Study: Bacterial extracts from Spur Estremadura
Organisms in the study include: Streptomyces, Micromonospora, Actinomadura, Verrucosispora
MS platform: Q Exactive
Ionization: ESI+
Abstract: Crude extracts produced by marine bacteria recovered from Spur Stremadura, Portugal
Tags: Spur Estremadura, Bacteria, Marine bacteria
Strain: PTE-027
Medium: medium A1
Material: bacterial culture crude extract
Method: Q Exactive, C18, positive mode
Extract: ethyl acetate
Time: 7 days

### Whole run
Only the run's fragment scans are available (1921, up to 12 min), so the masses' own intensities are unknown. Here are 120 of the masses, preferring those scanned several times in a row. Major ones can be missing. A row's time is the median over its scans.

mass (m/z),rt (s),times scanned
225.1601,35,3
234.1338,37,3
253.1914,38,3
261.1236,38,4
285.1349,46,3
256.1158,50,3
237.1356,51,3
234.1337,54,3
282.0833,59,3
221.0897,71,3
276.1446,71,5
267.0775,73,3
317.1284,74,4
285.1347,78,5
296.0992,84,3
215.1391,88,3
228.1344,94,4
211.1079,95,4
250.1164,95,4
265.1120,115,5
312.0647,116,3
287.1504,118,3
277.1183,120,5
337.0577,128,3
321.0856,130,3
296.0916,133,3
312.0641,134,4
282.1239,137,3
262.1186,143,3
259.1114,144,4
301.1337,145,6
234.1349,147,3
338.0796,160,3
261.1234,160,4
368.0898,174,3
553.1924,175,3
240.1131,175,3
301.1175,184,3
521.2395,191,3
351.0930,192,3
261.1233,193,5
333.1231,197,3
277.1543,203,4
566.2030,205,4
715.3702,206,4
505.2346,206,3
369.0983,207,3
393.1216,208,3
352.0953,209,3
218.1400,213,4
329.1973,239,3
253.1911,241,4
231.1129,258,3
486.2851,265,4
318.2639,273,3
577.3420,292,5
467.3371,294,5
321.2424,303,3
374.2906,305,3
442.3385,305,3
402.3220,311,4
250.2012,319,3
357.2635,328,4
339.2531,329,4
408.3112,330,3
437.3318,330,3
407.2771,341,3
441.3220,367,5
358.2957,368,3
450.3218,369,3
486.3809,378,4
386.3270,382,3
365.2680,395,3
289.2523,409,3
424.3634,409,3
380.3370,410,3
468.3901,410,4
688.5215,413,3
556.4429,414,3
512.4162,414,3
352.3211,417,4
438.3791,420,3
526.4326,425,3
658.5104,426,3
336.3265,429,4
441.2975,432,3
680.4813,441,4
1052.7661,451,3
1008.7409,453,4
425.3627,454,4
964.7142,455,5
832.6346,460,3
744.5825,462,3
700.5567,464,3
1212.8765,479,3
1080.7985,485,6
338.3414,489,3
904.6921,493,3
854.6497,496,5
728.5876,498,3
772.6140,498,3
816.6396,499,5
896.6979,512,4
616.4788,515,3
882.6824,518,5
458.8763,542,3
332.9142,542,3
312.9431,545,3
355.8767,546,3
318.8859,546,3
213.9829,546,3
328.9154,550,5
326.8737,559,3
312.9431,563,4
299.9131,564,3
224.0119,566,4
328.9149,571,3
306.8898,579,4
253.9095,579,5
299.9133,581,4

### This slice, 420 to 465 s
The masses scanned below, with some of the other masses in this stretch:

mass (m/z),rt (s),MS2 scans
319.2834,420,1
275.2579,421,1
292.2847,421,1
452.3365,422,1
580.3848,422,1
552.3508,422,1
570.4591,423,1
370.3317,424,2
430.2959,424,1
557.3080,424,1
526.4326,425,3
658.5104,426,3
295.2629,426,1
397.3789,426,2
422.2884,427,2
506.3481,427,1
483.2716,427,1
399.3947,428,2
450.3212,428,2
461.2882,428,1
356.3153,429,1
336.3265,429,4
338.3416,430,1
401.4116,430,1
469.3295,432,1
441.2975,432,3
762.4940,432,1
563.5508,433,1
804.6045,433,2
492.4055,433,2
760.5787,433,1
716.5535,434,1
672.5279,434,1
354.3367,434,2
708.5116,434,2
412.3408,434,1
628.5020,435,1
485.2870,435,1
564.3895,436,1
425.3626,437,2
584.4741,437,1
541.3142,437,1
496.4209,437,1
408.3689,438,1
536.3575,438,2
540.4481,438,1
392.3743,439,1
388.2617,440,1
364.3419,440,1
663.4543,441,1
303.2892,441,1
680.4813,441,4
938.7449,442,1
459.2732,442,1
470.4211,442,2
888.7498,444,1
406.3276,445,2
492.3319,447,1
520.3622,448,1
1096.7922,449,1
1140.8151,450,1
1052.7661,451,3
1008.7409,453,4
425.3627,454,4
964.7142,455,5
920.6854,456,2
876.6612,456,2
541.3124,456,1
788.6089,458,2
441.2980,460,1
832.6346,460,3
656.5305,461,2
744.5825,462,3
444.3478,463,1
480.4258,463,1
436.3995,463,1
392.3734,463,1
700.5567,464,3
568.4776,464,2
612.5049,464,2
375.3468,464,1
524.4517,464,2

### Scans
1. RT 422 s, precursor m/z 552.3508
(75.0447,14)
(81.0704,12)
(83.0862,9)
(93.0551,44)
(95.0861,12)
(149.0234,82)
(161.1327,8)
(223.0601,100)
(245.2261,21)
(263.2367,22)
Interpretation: Tentative composition C30H50NO8+. This ion alone may not settle the call.
Assigned peaks:
  75.0447: C3H7O2+
  81.0704: C6H9+
  83.0862: C6H11+
  93.0551: C3H9O3+
  95.0861: C7H11+
  149.0234: C8H5O3+
  161.1327: C12H17+
  223.0601: C11H11O5+
  245.2261: C18H29+
  263.2367: C18H31O+

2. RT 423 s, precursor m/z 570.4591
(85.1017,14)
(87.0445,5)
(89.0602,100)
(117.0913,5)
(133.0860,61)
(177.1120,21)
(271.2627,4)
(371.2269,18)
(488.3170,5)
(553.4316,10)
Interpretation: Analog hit: Polidocanol | CCCCCCCCCCCCOCCOCCOCCOCCOCCOCCOCCOCCOCCO | [M+NH4]+ | delta -30.0106 | -CH2O. Ion C29H64NO9+, neutral C29H60O9. The link is tentative.
Assigned peaks:
  85.1017: C6H13+
  87.0445: C4H7O2+
  89.0602: C4H9O2+
  117.0913: C6H13O2+
  133.0860: C6H13O3+
  177.1120: C8H17O4+
  271.2627: C17H35O2+
  371.2269: C16H35O9+
  553.4316: C29H61O9+ (loss of NH3)

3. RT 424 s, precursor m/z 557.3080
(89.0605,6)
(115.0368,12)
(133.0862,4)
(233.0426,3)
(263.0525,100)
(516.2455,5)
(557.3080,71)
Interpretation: Tentative composition C30H46NaO8+.
Assigned peaks:
  115.0368: C3H8NaO3+
  263.0525: C11H12NaO6+
  557.3080: C30H46NaO8+ (precursor)
Candidates for C30H46O8 [M+Na]+, with the chance of each:
  Neriifolin, COC1C(O)C(C)OC(OC2CCC3(C)C(CCC4C3CCC3(C)C(C5=CC(=O)OC5)CCC43O)C2)C1O (0.39)
  none of these (0.61)

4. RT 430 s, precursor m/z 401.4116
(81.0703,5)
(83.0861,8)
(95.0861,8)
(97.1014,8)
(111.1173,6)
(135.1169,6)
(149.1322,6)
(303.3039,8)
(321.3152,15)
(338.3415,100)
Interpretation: By mass alone: 149.1322 C11H17+, 135.1169 C10H15+, 111.1173 C8H15+, 97.1014 C7H13+, 95.0861 C7H11+, 83.0861 C6H11+, 81.0703 C6H9+. Candidate ion formulas, none certain: C24H53N2O2+ 0.10. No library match.

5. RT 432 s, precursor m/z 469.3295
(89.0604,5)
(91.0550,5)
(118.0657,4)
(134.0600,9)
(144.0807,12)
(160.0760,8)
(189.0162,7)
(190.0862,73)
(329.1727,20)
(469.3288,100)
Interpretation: Tentative composition C28H46NaO4+. This scan alone may not settle the call.

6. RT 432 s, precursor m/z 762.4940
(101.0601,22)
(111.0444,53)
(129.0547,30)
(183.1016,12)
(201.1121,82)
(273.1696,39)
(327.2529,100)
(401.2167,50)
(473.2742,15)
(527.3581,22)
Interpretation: By mass alone: 129.0547 C6H9O3+, 111.0444 C6H7O2+, 101.0601 C5H9O2+. No formula scored well. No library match.

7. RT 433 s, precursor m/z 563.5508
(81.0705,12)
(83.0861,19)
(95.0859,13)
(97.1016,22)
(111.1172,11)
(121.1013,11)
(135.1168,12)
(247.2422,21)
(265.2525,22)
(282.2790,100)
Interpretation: Ion formula C36H71N2O2+; adduct and structure open.
Assigned peaks:
  81.0705: C6H9+
  83.0861: C6H11+
  95.0859: C7H11+
  97.1016: C7H13+
  111.1172: C8H15+
  121.1013: C9H13+
  135.1168: C10H15+
  247.2422: C18H31+
  265.2525: C18H33O+
  282.2790: C18H36NO+

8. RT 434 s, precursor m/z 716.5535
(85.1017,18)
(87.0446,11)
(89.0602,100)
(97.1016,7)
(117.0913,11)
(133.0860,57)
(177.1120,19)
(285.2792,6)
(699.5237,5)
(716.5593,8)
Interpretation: Tentatively CCCCCCCCCCCCCCOCCOCCOCCOCCOCCOCCOCCOCCOCCOCCOCCO or a related isomer (C36H74O12, [M+NH4]+).
Assigned peaks:
  85.1017: C6H13+
  87.0446: C4H7O2+
  89.0602: C4H9O2+
  97.1016: C7H13+
  117.0913: C6H13O2+
  133.0860: C6H13O3+
  177.1120: C8H17O4+
  285.2792: C18H37O2+
  699.5237: C36H75O12+ (loss of NH3)
  716.5593: C36H78NO12+ (precursor)

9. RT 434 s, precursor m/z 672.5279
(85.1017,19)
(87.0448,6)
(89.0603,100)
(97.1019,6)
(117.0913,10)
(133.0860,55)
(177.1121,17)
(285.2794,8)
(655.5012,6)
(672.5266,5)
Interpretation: C34H74NO11+; most likely C34H70O11 as [M+NH4]+. No structure assigned. Class: Organooxygen compounds.
Assigned peaks:
  85.1017: C6H13+
  87.0448: C4H7O2+
  89.0603: C4H9O2+
  97.1019: C7H13+
  117.0913: C6H13O2+
  133.0860: C6H13O3+
  177.1121: C8H17O4+
  285.2794: C18H37O2+
  655.5012: C34H71O11+ (loss of NH3)
  672.5266: C34H74NO11+ (precursor)
Candidates for C34H70O11 [M+NH4]+, with the chance of each:
  CCCCCCCCCCCCCCOCCOCCOCCOCCOCCOCCOCCOCCOCCOCCO (0.50)
  none of these (0.50)

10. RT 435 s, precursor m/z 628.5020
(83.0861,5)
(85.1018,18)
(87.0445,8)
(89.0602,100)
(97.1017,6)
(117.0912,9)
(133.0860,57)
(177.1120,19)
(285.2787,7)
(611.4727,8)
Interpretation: Tentatively CCCCCCCCCCCCCCOCCOCCOCCOCCOCCOCCOCCOCCOCCO or a related isomer (C32H66O10, [M+NH4]+).
Assigned peaks:
  83.0861: C6H11+
  85.1018: C6H13+
  87.0445: C4H7O2+
  89.0602: C4H9O2+
  97.1017: C7H13+
  117.0912: C6H13O2+
  133.0860: C6H13O3+
  177.1120: C8H17O4+
  285.2787: C18H37O2+
  611.4727: C32H67O10+ (loss of NH3)

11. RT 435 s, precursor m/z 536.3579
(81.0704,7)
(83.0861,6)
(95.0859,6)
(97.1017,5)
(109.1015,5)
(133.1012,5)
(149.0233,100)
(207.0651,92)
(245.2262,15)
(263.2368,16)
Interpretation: C30H50NO7+; most likely C30H46O7 as [M+NH4]+. No structure assigned.
Assigned peaks:
  81.0704: C6H9+
  83.0861: C6H11+
  95.0859: C7H11+
  97.1017: C7H13+
  109.1015: C8H13+
  133.1012: C10H13+
  149.0233: C8H5O3+
  207.0651: C11H11O4+
  245.2262: C18H29+
  263.2368: C18H31O+

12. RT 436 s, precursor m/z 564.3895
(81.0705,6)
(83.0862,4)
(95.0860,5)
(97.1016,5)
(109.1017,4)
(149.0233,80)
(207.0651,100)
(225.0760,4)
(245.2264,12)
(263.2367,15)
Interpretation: Tentative composition C32H54NO7+.
Assigned peaks:
  81.0705: C6H9+
  83.0862: C6H11+
  95.0860: C7H11+
  97.1016: C7H13+
  109.1017: C8H13+
  149.0233: C8H5O3+
  207.0651: C11H11O4+
  245.2264: C18H29+
  263.2367: C18H31O+

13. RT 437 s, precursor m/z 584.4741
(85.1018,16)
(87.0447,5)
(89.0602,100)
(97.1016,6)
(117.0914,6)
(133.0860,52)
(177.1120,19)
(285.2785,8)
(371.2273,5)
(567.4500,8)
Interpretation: Tentatively CCCCCCCCCCCCCCOCCOCCOCCOCCOCCOCCOCCOCCO or a related isomer (C30H62O9, [M+NH4]+). Class: Organooxygen compounds.
Assigned peaks:
  85.1018: C6H13+
  87.0447: C4H7O2+
  89.0602: C4H9O2+
  97.1016: C7H13+
  117.0914: C6H13O2+
  133.0860: C6H13O3+
  177.1120: C8H17O4+
  285.2785: C18H37O2+
  371.2273: C16H35O9+

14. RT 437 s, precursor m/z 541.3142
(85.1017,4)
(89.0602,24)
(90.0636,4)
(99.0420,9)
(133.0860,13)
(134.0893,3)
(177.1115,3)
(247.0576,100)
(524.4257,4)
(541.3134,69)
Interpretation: Appears at about the same time as scan 11, and together they fit one molecule, C30H46O7, as [M+NH4]+ there and [M+Na]+ here. So this ion is probably C30H46NaO7+.
Assigned peaks:
  85.1017: C6H13+
  99.0420: C3H8NaO2+
  247.0576: C11H12NaO5+
  541.3134: C30H46NaO7+ (precursor)

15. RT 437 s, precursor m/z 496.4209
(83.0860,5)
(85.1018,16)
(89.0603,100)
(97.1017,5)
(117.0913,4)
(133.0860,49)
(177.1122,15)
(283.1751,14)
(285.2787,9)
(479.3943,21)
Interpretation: Tentatively 3,6,9,12,15,18-Hexaoxadotriacontan-1-ol, CCCCCCCCCCCCCCOCCOCCOCCOCCOCCOCCO or a related isomer (C26H54O7, [M+NH4]+).
Assigned peaks:
  83.0860: C6H11+
  85.1018: C6H13+
  97.1017: C7H13+
  283.1751: C12H27O7+
  479.3943: C26H55O7+ (loss of NH3)

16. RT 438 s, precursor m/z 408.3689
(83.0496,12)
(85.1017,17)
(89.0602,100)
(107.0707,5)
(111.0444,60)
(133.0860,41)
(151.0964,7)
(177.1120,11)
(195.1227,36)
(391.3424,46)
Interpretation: Tentatively 2-[2-[2-(2-tetradecoxyethoxy)ethoxy]ethoxy]ethanol, CCCCCCCCCCCCCCOCCOCCOCCOCCO or a related isomer (C22H46O5, [M+NH4]+).
Assigned peaks:
  83.0496: C5H7O+
  85.1017: C6H13+
  107.0707: C4H11O3+
  111.0444: C6H7O2+
  151.0964: C6H15O4+
  195.1227: C8H19O5+
  391.3424: C22H47O5+ (loss of NH3)

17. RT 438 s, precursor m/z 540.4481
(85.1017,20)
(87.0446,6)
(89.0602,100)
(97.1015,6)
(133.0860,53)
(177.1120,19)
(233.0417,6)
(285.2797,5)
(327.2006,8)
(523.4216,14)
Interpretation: Tentatively CCCCCCCCCCCCCCOCCOCCOCCOCCOCCOCCOCCO or a related isomer (C28H58O8, [M+NH4]+). Class: Organooxygen compounds.
Assigned peaks:
  85.1017: C6H13+
  87.0446: C4H7O2+
  97.1015: C7H13+
  285.2797: C18H37O2+
  327.2006: C14H31O8+
  523.4216: C28H59O8+ (loss of NH3)

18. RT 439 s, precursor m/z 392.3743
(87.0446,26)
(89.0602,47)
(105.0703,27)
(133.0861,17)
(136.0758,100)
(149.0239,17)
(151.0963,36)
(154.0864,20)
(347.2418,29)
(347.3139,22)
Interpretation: Tentative composition C22H50NO4+. This scan alone may not settle the call.
Assigned peaks:
  87.0446: C4H7O2+
  105.0703: C8H9+
  151.0963: C6H15O4+
  347.3139: C20H43O4+ (loss of C2H7N)
Candidates for C22H46O4 [M+NH4]+, with the chance of each:
  2-[2-(2-hexadecoxyethoxy)ethoxy]ethanol, CCCCCCCCCCCCCCCCOCCOCCOCCO (0.26)
  none of these (0.74)

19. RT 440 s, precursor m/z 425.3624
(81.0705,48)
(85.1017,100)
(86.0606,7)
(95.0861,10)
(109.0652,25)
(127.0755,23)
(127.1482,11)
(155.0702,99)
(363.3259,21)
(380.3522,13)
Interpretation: [M+H]+ of C26H48O4, probably DINCH, CC(C)CCCCCCOC(=O)C1CCCCC1C(=O)OCCCCCCC(C)C. Class: Fatty Acyls.
Assigned peaks:
  81.0705: C6H9+
  85.1017: C6H13+
  95.0861: C7H11+
  109.0652: C7H9O+
  127.0755: C7H11O2+
  127.1482: C9H19+
  155.0702: C8H11O3+
  363.3259: C24H43O2+ (loss of C2H6O2)
Candidates for C26H48O4 [M+H]+, with the chance of each:
  DINCH, CC(C)CCCCCCOC(=O)C1CCCCC1C(=O)OCCCCCCC(C)C (0.80)
  dinonyl cyclohexane-1,2-dicarboxylate, CCCCCCCCCOC(=O)C1CCCCC1C(=O)OCCCCCCCCC (0.04)
  none of these (0.16)

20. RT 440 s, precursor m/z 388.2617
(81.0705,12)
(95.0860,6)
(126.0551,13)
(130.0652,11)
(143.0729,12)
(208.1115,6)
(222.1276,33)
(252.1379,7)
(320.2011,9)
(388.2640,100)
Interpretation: By mass alone: 130.0652 C9H8N+, 126.0551 C6H8NO2+, 95.0860 C7H11+, 81.0705 C6H9+. No formula scored well. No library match.

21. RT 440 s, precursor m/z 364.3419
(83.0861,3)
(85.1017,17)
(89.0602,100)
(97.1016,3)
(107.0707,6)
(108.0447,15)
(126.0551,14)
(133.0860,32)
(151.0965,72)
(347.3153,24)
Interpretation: Tentatively 2-[2-(2-tetradecoxyethoxy)ethoxy]ethanol, CCCCCCCCCCCCCCOCCOCCOCCO or a related isomer (C20H42O4, [M+NH4]+). Class: Organooxygen compounds.
Assigned peaks:
  85.1017: C6H13+
  107.0707: C4H11O3+
  151.0965: C6H15O4+
  347.3153: C20H43O4+ (loss of NH3)

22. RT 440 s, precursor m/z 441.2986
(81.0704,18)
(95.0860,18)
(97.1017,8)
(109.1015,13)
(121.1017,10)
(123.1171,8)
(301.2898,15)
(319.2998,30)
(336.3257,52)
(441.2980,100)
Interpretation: C26H42NaO4+; most likely C26H42O4 as [M+Na]+. No structure assigned.
Assigned peaks:
  81.0704: C6H9+
  95.0860: C7H11+
  97.1017: C7H13+
  109.1015: C8H13+
  121.1017: C9H13+
  123.1171: C9H15+
  301.2898: C22H37+
  319.2998: C22H39O+
  441.2980: C26H42NaO4+ (precursor)
Candidates for C26H42O4 [M+Na]+, with the chance of each:
  Maxacalcitol, C=C1C(=CC=C2CCCC3(C)C2CCC3C(C)OCCC(C)(C)O)CC(O)CC1O (0.17)
  Diisononyl phthalate, CC(C)CCCCCCOC(=O)c1ccccc1C(=O)OCCCCCCC(C)C (0.10)
  none of these (0.73)

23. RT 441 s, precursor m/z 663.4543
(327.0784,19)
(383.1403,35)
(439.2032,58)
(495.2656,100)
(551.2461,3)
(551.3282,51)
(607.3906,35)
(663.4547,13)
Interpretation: [M+H]+, C42H63O4P, CC(C)(C)c1ccc(OP(=O)(Oc2ccc(C(C)(C)C)cc2C(C)(C)C)Oc2ccc(C(C)(C)C)cc2C(C)(C)C)c(C(C)(C)C)c1, Tris(2,4-di-tert-butylphenyl)phosphate [level 2].
Assigned peaks:
  383.1403: C22H24O4P+
  439.2032: C26H32O4P+
  495.2656: C30H40O4P+
  551.3282: C34H48O4P+
  607.3906: C38H56O4P+ (loss of C4H8)
  663.4547: C42H64O4P+ (precursor)

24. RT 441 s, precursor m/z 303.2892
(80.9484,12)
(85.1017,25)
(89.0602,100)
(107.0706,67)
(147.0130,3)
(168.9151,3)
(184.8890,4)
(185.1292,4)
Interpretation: Tentatively 2-(2-tetradecoxyethoxy)ethanol, CCCCCCCCCCCCCCOCCOCCO or a related isomer (C18H38O3, [M+H]+).
Assigned peaks:
  85.1017: C6H13+
  107.0706: C4H11O3+

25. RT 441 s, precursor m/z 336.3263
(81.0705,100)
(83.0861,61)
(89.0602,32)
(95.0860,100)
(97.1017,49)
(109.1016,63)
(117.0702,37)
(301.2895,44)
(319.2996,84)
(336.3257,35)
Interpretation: Ion formula C22H42NO+; adduct and structure open.
Assigned peaks:
  81.0705: C6H9+
  83.0861: C6H11+
  95.0860: C7H11+
  97.1017: C7H13+
  109.1016: C8H13+
  117.0702: C9H9+
  301.2895: C22H37+ (loss of H2O + NH3)
  319.2996: C22H39O+ (loss of NH3)
  336.3257: C22H42NO+ (precursor)

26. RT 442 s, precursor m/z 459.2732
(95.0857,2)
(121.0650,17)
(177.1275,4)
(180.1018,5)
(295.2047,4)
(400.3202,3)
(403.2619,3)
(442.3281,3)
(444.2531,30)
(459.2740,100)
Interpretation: By mass alone: 121.0650 C8H9O+, 95.0857 C7H11+. No formula scored well. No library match.

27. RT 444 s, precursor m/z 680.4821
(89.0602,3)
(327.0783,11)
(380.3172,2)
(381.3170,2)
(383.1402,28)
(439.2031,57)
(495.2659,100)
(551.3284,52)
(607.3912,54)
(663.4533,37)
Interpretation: Appears at about the same time as scan 23, and together they fit one molecule, C42H63O4P, as [M+H]+ there and [M+NH4]+ here. [M+NH4]+ of C42H63O4P, probably Tris(2,4-di-tert-butylphenyl)phosphate, CC(C)(C)c1ccc(OP(=O)(Oc2ccc(C(C)(C)C)cc2C(C)(C)C)Oc2ccc(C(C)(C)C)cc2C(C)(C)C)c(C(C)(C)C)c1.
Assigned peaks:
  327.0783: C18H16O4P+
  383.1402: C22H24O4P+
  439.2031: C26H32O4P+
  495.2659: C30H40O4P+
  551.3284: C34H48O4P+
  607.3912: C38H56O4P+ (loss of C4H11N)
  663.4533: C42H64O4P+ (loss of NH3)
Candidates for C42H63O4P [M+NH4]+, with the chance of each:
  Tris(2,4-di-tert-butylphenyl)phosphate, CC(C)(C)c1ccc(OP(=O)(Oc2ccc(C(C)(C)C)cc2C(C)(C)C)Oc2ccc(C(C)(C)C)cc2C(C)(C)C)c(C(C)(C)C)c1 (0.75)
  none of these (0.25)

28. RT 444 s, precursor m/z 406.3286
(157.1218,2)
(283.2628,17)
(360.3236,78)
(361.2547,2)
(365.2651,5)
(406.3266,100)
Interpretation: Neutral losses: CH2O2 to 360.3236. Candidate ion formulas, none certain: C20H44N3O5+ 0.42. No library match.

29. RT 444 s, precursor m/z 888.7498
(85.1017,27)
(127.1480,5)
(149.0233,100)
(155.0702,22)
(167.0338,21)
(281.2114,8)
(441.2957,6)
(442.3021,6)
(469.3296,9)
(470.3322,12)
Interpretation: By mass alone: 127.1480 C9H19+, 85.1017 C6H13+. No formula scored well. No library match.

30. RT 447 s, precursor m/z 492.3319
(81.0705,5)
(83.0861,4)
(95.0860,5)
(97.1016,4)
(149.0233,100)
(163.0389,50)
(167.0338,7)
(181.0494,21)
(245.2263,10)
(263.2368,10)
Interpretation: C28H46NO6+; most likely C28H42O6 as [M+NH4]+. No structure assigned.
Assigned peaks:
  81.0705: C6H9+
  95.0860: C7H11+
  97.1016: C7H13+
  149.0233: C8H5O3+
  163.0389: C9H7O3+
  167.0338: C8H7O4+
  181.0494: C9H9O4+
  245.2263: C18H29+
  263.2368: C18H31O+

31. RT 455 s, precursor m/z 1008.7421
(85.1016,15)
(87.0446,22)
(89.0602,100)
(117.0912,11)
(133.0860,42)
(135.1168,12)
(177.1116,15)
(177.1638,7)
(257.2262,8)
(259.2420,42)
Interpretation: Tentatively CCCCCCCCCCCCCCCCOCCOCCOCCOCCOCCOCCOCCOCCOCCOCCOCCOCCOCCOCCOCCOCCOCCO or a related isomer (C50H102O18, [M+NH4]+). This scan alone may not settle the call.
Assigned peaks:
  85.1016: C6H13+
  87.0446: C4H7O2+
  89.0602: C4H9O2+
  117.0912: C6H13O2+
  133.0860: C6H13O3+
  135.1168: C10H15+
  177.1116: C8H17O4+
  177.1638: C13H21+
  257.2262: C19H29+
  259.2420: C19H31+

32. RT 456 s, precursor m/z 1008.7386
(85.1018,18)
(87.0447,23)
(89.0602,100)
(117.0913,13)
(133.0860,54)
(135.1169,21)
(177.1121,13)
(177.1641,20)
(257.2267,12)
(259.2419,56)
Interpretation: Tentatively CCCCCCCCCCCCCCCCOCCOCCOCCOCCOCCOCCOCCOCCOCCOCCOCCOCCOCCOCCOCCOCCOCCO or a related isomer (C50H102O18, [M+NH4]+). This scan alone may not settle the call.
Assigned peaks:
  85.1018: C6H13+
  87.0447: C4H7O2+
  89.0602: C4H9O2+
  117.0913: C6H13O2+
  133.0860: C6H13O3+
  135.1169: C10H15+
  177.1121: C8H17O4+
  177.1641: C13H21+
  257.2267: C19H29+
  259.2419: C19H31+

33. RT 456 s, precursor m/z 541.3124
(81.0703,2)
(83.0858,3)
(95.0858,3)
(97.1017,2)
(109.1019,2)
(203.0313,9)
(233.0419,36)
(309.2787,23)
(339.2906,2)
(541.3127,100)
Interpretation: By mass alone: 95.0858 C7H11+, 83.0858 C6H11+, 81.0703 C6H9+. No formula scored well. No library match.

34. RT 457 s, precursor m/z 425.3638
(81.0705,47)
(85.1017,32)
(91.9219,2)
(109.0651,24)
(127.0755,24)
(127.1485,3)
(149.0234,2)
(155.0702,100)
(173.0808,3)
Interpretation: [M+H]+ of C26H48O4, probably DINCH, CC(C)CCCCCCOC(=O)C1CCCCC1C(=O)OCCCCCCC(C)C. Class: Fatty Acyls.
Assigned peaks:
  81.0705: C6H9+
  85.1017: C6H13+
  109.0651: C7H9O+
  127.0755: C7H11O2+
  155.0702: C8H11O3+
Candidates for C26H48O4 [M+H]+, with the chance of each:
  DINCH, CC(C)CCCCCCOC(=O)C1CCCCC1C(=O)OCCCCCCC(C)C (0.82)
  dinonyl cyclohexane-1,2-dicarboxylate, CCCCCCCCCOC(=O)C1CCCCC1C(=O)OCCCCCCCCC (0.04)
  none of these (0.14)

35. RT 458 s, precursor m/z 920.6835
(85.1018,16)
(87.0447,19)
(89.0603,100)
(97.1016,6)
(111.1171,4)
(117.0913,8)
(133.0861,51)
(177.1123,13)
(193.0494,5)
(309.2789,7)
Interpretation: Tentatively CCCCCCCCCCCCCCCCOCCOCCOCCOCCOCCOCCOCCOCCOCCOCCOCCOCCOCCOCCOCCO or a related isomer (C46H94O16, [M+NH4]+).
Assigned peaks:
  85.1018: C6H13+
  87.0447: C4H7O2+
  89.0603: C4H9O2+
  97.1016: C7H13+
  117.0913: C6H13O2+
  133.0861: C6H13O3+
  177.1123: C8H17O4+
  193.0494: C10H9O4+
  309.2789: C20H37O2+
Candidates for C46H94O16 [M+NH4]+, with the chance of each:
  CCCCCCCCCCCCCCCCOCCOCCOCCOCCOCCOCCOCCOCCOCCOCCOCCOCCOCCOCCOCCO (0.37)
  none of these (0.63)

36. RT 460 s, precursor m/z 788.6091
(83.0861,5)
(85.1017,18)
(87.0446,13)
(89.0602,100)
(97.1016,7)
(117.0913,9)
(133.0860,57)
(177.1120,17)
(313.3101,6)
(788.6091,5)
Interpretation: Tentatively CCCCCCCCCCCCCCCCOCCOCCOCCOCCOCCOCCOCCOCCOCCOCCOCCOCCO or a related isomer (C40H82O13, [M+NH4]+).
Assigned peaks:
  83.0861: C6H11+
  85.1017: C6H13+
  87.0446: C4H7O2+
  89.0602: C4H9O2+
  97.1016: C7H13+
  117.0913: C6H13O2+
  133.0860: C6H13O3+
  177.1120: C8H17O4+
  313.3101: C20H41O2+
  788.6091: C40H86NO13+ (precursor)
Candidates for C40H82O13 [M+NH4]+, with the chance of each:
  CCCCCCCCCCCCCCCCOCCOCCOCCOCCOCCOCCOCCOCCOCCOCCOCCOCCO (0.38)
  CCCCCCCCC(CCCCCC)COCCOCCOCCOCCOCCOCCOCCOCCOCCOCCOCCOCCO (0.05)
  CCCCCCCCCCCCC(CC)COCCOCCOCCOCCOCCOCCOCCOCCOCCOCCOCCOCCO (0.04)
  none of these (0.53)

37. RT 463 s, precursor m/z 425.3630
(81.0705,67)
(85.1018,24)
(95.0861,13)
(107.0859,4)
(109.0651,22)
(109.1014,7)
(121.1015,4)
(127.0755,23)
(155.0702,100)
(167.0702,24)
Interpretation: Ion formula C26H49O4+; adduct and structure open. Class: Fatty Acyls.
Assigned peaks:
  81.0705: C6H9+
  85.1018: C6H13+
  95.0861: C7H11+
  107.0859: C8H11+
  109.0651: C7H9O+
  109.1014: C8H13+
  121.1015: C9H13+
  127.0755: C7H11O2+
  155.0702: C8H11O3+
  167.0702: C9H11O3+

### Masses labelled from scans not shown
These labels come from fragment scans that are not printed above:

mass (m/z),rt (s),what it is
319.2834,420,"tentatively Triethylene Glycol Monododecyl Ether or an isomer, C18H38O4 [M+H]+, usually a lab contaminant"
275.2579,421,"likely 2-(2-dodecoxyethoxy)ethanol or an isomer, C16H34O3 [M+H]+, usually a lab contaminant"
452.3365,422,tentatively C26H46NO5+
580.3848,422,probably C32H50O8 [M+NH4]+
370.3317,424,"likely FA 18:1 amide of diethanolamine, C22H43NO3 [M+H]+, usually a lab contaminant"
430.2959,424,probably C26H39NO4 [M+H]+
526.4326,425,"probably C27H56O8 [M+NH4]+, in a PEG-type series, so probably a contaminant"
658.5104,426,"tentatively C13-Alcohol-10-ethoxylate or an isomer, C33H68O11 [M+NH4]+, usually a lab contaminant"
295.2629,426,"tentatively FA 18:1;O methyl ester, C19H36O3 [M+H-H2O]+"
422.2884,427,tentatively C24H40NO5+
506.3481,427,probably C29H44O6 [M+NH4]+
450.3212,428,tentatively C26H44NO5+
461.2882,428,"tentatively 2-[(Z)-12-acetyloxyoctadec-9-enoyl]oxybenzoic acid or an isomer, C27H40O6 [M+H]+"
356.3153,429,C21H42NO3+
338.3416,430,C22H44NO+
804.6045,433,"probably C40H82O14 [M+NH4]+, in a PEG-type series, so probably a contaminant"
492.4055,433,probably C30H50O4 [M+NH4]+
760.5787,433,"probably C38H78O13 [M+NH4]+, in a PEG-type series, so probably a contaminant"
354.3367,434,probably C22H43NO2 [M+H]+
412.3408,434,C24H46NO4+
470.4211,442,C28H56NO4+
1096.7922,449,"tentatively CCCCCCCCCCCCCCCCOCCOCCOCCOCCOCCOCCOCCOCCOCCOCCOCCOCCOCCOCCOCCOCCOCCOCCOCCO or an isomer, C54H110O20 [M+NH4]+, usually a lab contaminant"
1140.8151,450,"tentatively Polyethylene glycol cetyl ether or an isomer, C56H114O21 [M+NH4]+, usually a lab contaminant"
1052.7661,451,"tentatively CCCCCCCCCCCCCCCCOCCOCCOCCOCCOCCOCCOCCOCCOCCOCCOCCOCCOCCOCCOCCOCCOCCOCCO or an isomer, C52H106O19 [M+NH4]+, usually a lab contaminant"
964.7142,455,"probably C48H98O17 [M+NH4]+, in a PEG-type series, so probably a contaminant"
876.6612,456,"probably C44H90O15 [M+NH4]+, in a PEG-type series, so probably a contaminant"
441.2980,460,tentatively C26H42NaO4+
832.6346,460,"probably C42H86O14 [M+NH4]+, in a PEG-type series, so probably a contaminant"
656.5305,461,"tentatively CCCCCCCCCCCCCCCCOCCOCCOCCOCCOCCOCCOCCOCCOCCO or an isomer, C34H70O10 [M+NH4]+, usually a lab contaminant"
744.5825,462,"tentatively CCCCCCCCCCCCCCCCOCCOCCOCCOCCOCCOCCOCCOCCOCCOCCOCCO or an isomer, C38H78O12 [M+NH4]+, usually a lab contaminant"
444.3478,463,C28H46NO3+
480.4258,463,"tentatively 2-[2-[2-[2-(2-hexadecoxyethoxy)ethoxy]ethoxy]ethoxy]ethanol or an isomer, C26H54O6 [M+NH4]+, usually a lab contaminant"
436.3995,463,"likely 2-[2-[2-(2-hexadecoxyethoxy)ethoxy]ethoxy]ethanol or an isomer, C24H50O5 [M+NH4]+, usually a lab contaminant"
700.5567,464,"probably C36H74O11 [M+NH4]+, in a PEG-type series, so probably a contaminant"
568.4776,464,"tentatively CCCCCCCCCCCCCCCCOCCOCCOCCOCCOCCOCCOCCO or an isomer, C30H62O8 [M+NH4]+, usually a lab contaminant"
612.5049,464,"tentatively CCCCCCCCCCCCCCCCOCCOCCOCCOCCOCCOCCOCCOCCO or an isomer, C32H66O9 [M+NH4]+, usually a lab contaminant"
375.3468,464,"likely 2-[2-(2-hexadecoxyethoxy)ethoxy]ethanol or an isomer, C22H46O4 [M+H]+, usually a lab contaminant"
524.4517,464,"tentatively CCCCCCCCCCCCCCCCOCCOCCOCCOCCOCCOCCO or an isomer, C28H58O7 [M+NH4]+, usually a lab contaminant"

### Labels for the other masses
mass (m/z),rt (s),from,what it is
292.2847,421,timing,"probably [M+NH4]+ of the molecule that gives 275.2579 (likely 2-(2-dodecoxyethoxy)ethanol or an isomer), usually a lab contaminant"
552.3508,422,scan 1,tentatively C30H50NO8+
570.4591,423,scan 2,"probably C29H60O9 [M+NH4]+, in a PEG-type series, so probably a contaminant"
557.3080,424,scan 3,tentatively C30H46NaO8+
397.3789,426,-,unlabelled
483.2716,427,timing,probably [M+Na]+ of the molecule that gives 461.2882 (C27H40O6)
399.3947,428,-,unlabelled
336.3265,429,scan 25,C22H42NO+
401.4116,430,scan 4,unlabelled
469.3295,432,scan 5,tentatively C28H46NaO4+
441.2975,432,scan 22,probably C26H42O4 [M+Na]+
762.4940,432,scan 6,unlabelled
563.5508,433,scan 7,C36H71N2O2+
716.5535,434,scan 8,"tentatively CCCCCCCCCCCCCCOCCOCCOCCOCCOCCOCCOCCOCCOCCOCCOCCO or an isomer, C36H74O12 [M+NH4]+, usually a lab contaminant"
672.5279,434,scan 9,"probably C34H70O11 [M+NH4]+, in a PEG-type series, so probably a contaminant"
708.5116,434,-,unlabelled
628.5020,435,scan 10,"tentatively CCCCCCCCCCCCCCOCCOCCOCCOCCOCCOCCOCCOCCOCCO or an isomer, C32H66O10 [M+NH4]+, usually a lab contaminant"
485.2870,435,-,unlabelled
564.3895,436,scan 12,tentatively C32H54NO7+
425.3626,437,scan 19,"likely DINCH, C26H48O4 [M+H]+, usually a lab contaminant"
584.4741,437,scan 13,"tentatively CCCCCCCCCCCCCCOCCOCCOCCOCCOCCOCCOCCOCCO or an isomer, C30H62O9 [M+NH4]+, usually a lab contaminant"
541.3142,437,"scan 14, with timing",probably [M+Na]+ of the molecule that gives 536.3575 (C30H46O7)
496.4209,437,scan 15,"tentatively 3,6,9,12,15,18-Hexaoxadotriacontan-1-ol or an isomer, C26H54O7 [M+NH4]+, usually a lab contaminant"
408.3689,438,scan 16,"tentatively 2-[2-[2-(2-tetradecoxyethoxy)ethoxy]ethoxy]ethanol or an isomer, C22H46O5 [M+NH4]+, usually a lab contaminant"
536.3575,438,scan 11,probably C30H46O7 [M+NH4]+
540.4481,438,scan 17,"tentatively CCCCCCCCCCCCCCOCCOCCOCCOCCOCCOCCOCCO or an isomer, C28H58O8 [M+NH4]+, usually a lab contaminant"
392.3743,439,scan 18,"tentatively C22H50NO4+, in a PEG-type series, so probably a contaminant"
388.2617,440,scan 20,unlabelled
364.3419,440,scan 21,"tentatively 2-[2-(2-tetradecoxyethoxy)ethoxy]ethanol or an isomer, C20H42O4 [M+NH4]+, usually a lab contaminant"
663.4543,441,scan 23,"putatively Tris(2,4-di-tert-butylphenyl)phosphate, C42H63O4P [M+H]+, usually a lab contaminant"
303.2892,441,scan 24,"tentatively 2-(2-tetradecoxyethoxy)ethanol or an isomer, C18H38O3 [M+H]+, usually a lab contaminant"
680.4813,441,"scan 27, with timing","probably [M+NH4]+ of the molecule that gives 663.4543 (putatively Tris(2,4-di-tert-butylphenyl)phosphate), usually a lab contaminant"
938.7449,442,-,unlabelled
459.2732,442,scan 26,unlabelled
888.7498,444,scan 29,unlabelled
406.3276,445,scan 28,unlabelled
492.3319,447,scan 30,probably C28H42O6 [M+NH4]+
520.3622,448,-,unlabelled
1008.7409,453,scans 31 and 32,"tentatively CCCCCCCCCCCCCCCCOCCOCCOCCOCCOCCOCCOCCOCCOCCOCCOCCOCCOCCOCCOCCOCCOCCO or an isomer, C50H102O18 [M+NH4]+, usually a lab contaminant"
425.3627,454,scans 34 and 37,"likely DINCH, C26H48O4 [M+H]+, usually a lab contaminant"
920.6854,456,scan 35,"tentatively CCCCCCCCCCCCCCCCOCCOCCOCCOCCOCCOCCOCCOCCOCCOCCOCCOCCOCCOCCOCCO or an isomer, C46H94O16 [M+NH4]+, usually a lab contaminant"
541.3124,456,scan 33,unlabelled
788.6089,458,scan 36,"tentatively CCCCCCCCCCCCCCCCOCCOCCOCCOCCOCCOCCOCCOCCOCCOCCOCCOCCO or an isomer, C40H82O13 [M+NH4]+, usually a lab contaminant"
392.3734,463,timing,"probably [M+NH4]+ of the molecule that gives 375.3468 (likely 2-[2-(2-hexadecoxyethoxy)ethoxy]ethanol or an isomer), usually a lab contaminant"

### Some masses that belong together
- At 421 s, 2 masses probably come from one molecule, likely 2-(2-dodecoxyethoxy)ethanol or an isomer (C16H34O3), usually a lab contaminant: 275.2579 [M+H]+ and 292.2847 [M+NH4]+.
- At 428 s, 2 masses probably come from one molecule, tentatively 2-[(Z)-12-acetyloxyoctadec-9-enoyl]oxybenzoic acid or an isomer (C27H40O6): 461.2882 [M+H]+ and 483.2716 [M+Na]+.
- At 438 s, 2 masses probably come from one molecule, C30H46O7: 536.3575 [M+NH4]+ and 541.3142 [M+Na]+.
- At 441 s, 2 masses probably come from one molecule, putatively Tris(2,4-di-tert-butylphenyl)phosphate (C42H63O4P), usually a lab contaminant: 663.4543 [M+H]+ and 680.4813 [M+NH4]+.
- At 464 s, 2 masses probably come from one molecule, likely 2-[2-(2-hexadecoxyethoxy)ethoxy]ethanol or an isomer (C22H46O4), usually a lab contaminant: 375.3468 [M+H]+ and 392.3734 [M+NH4]+.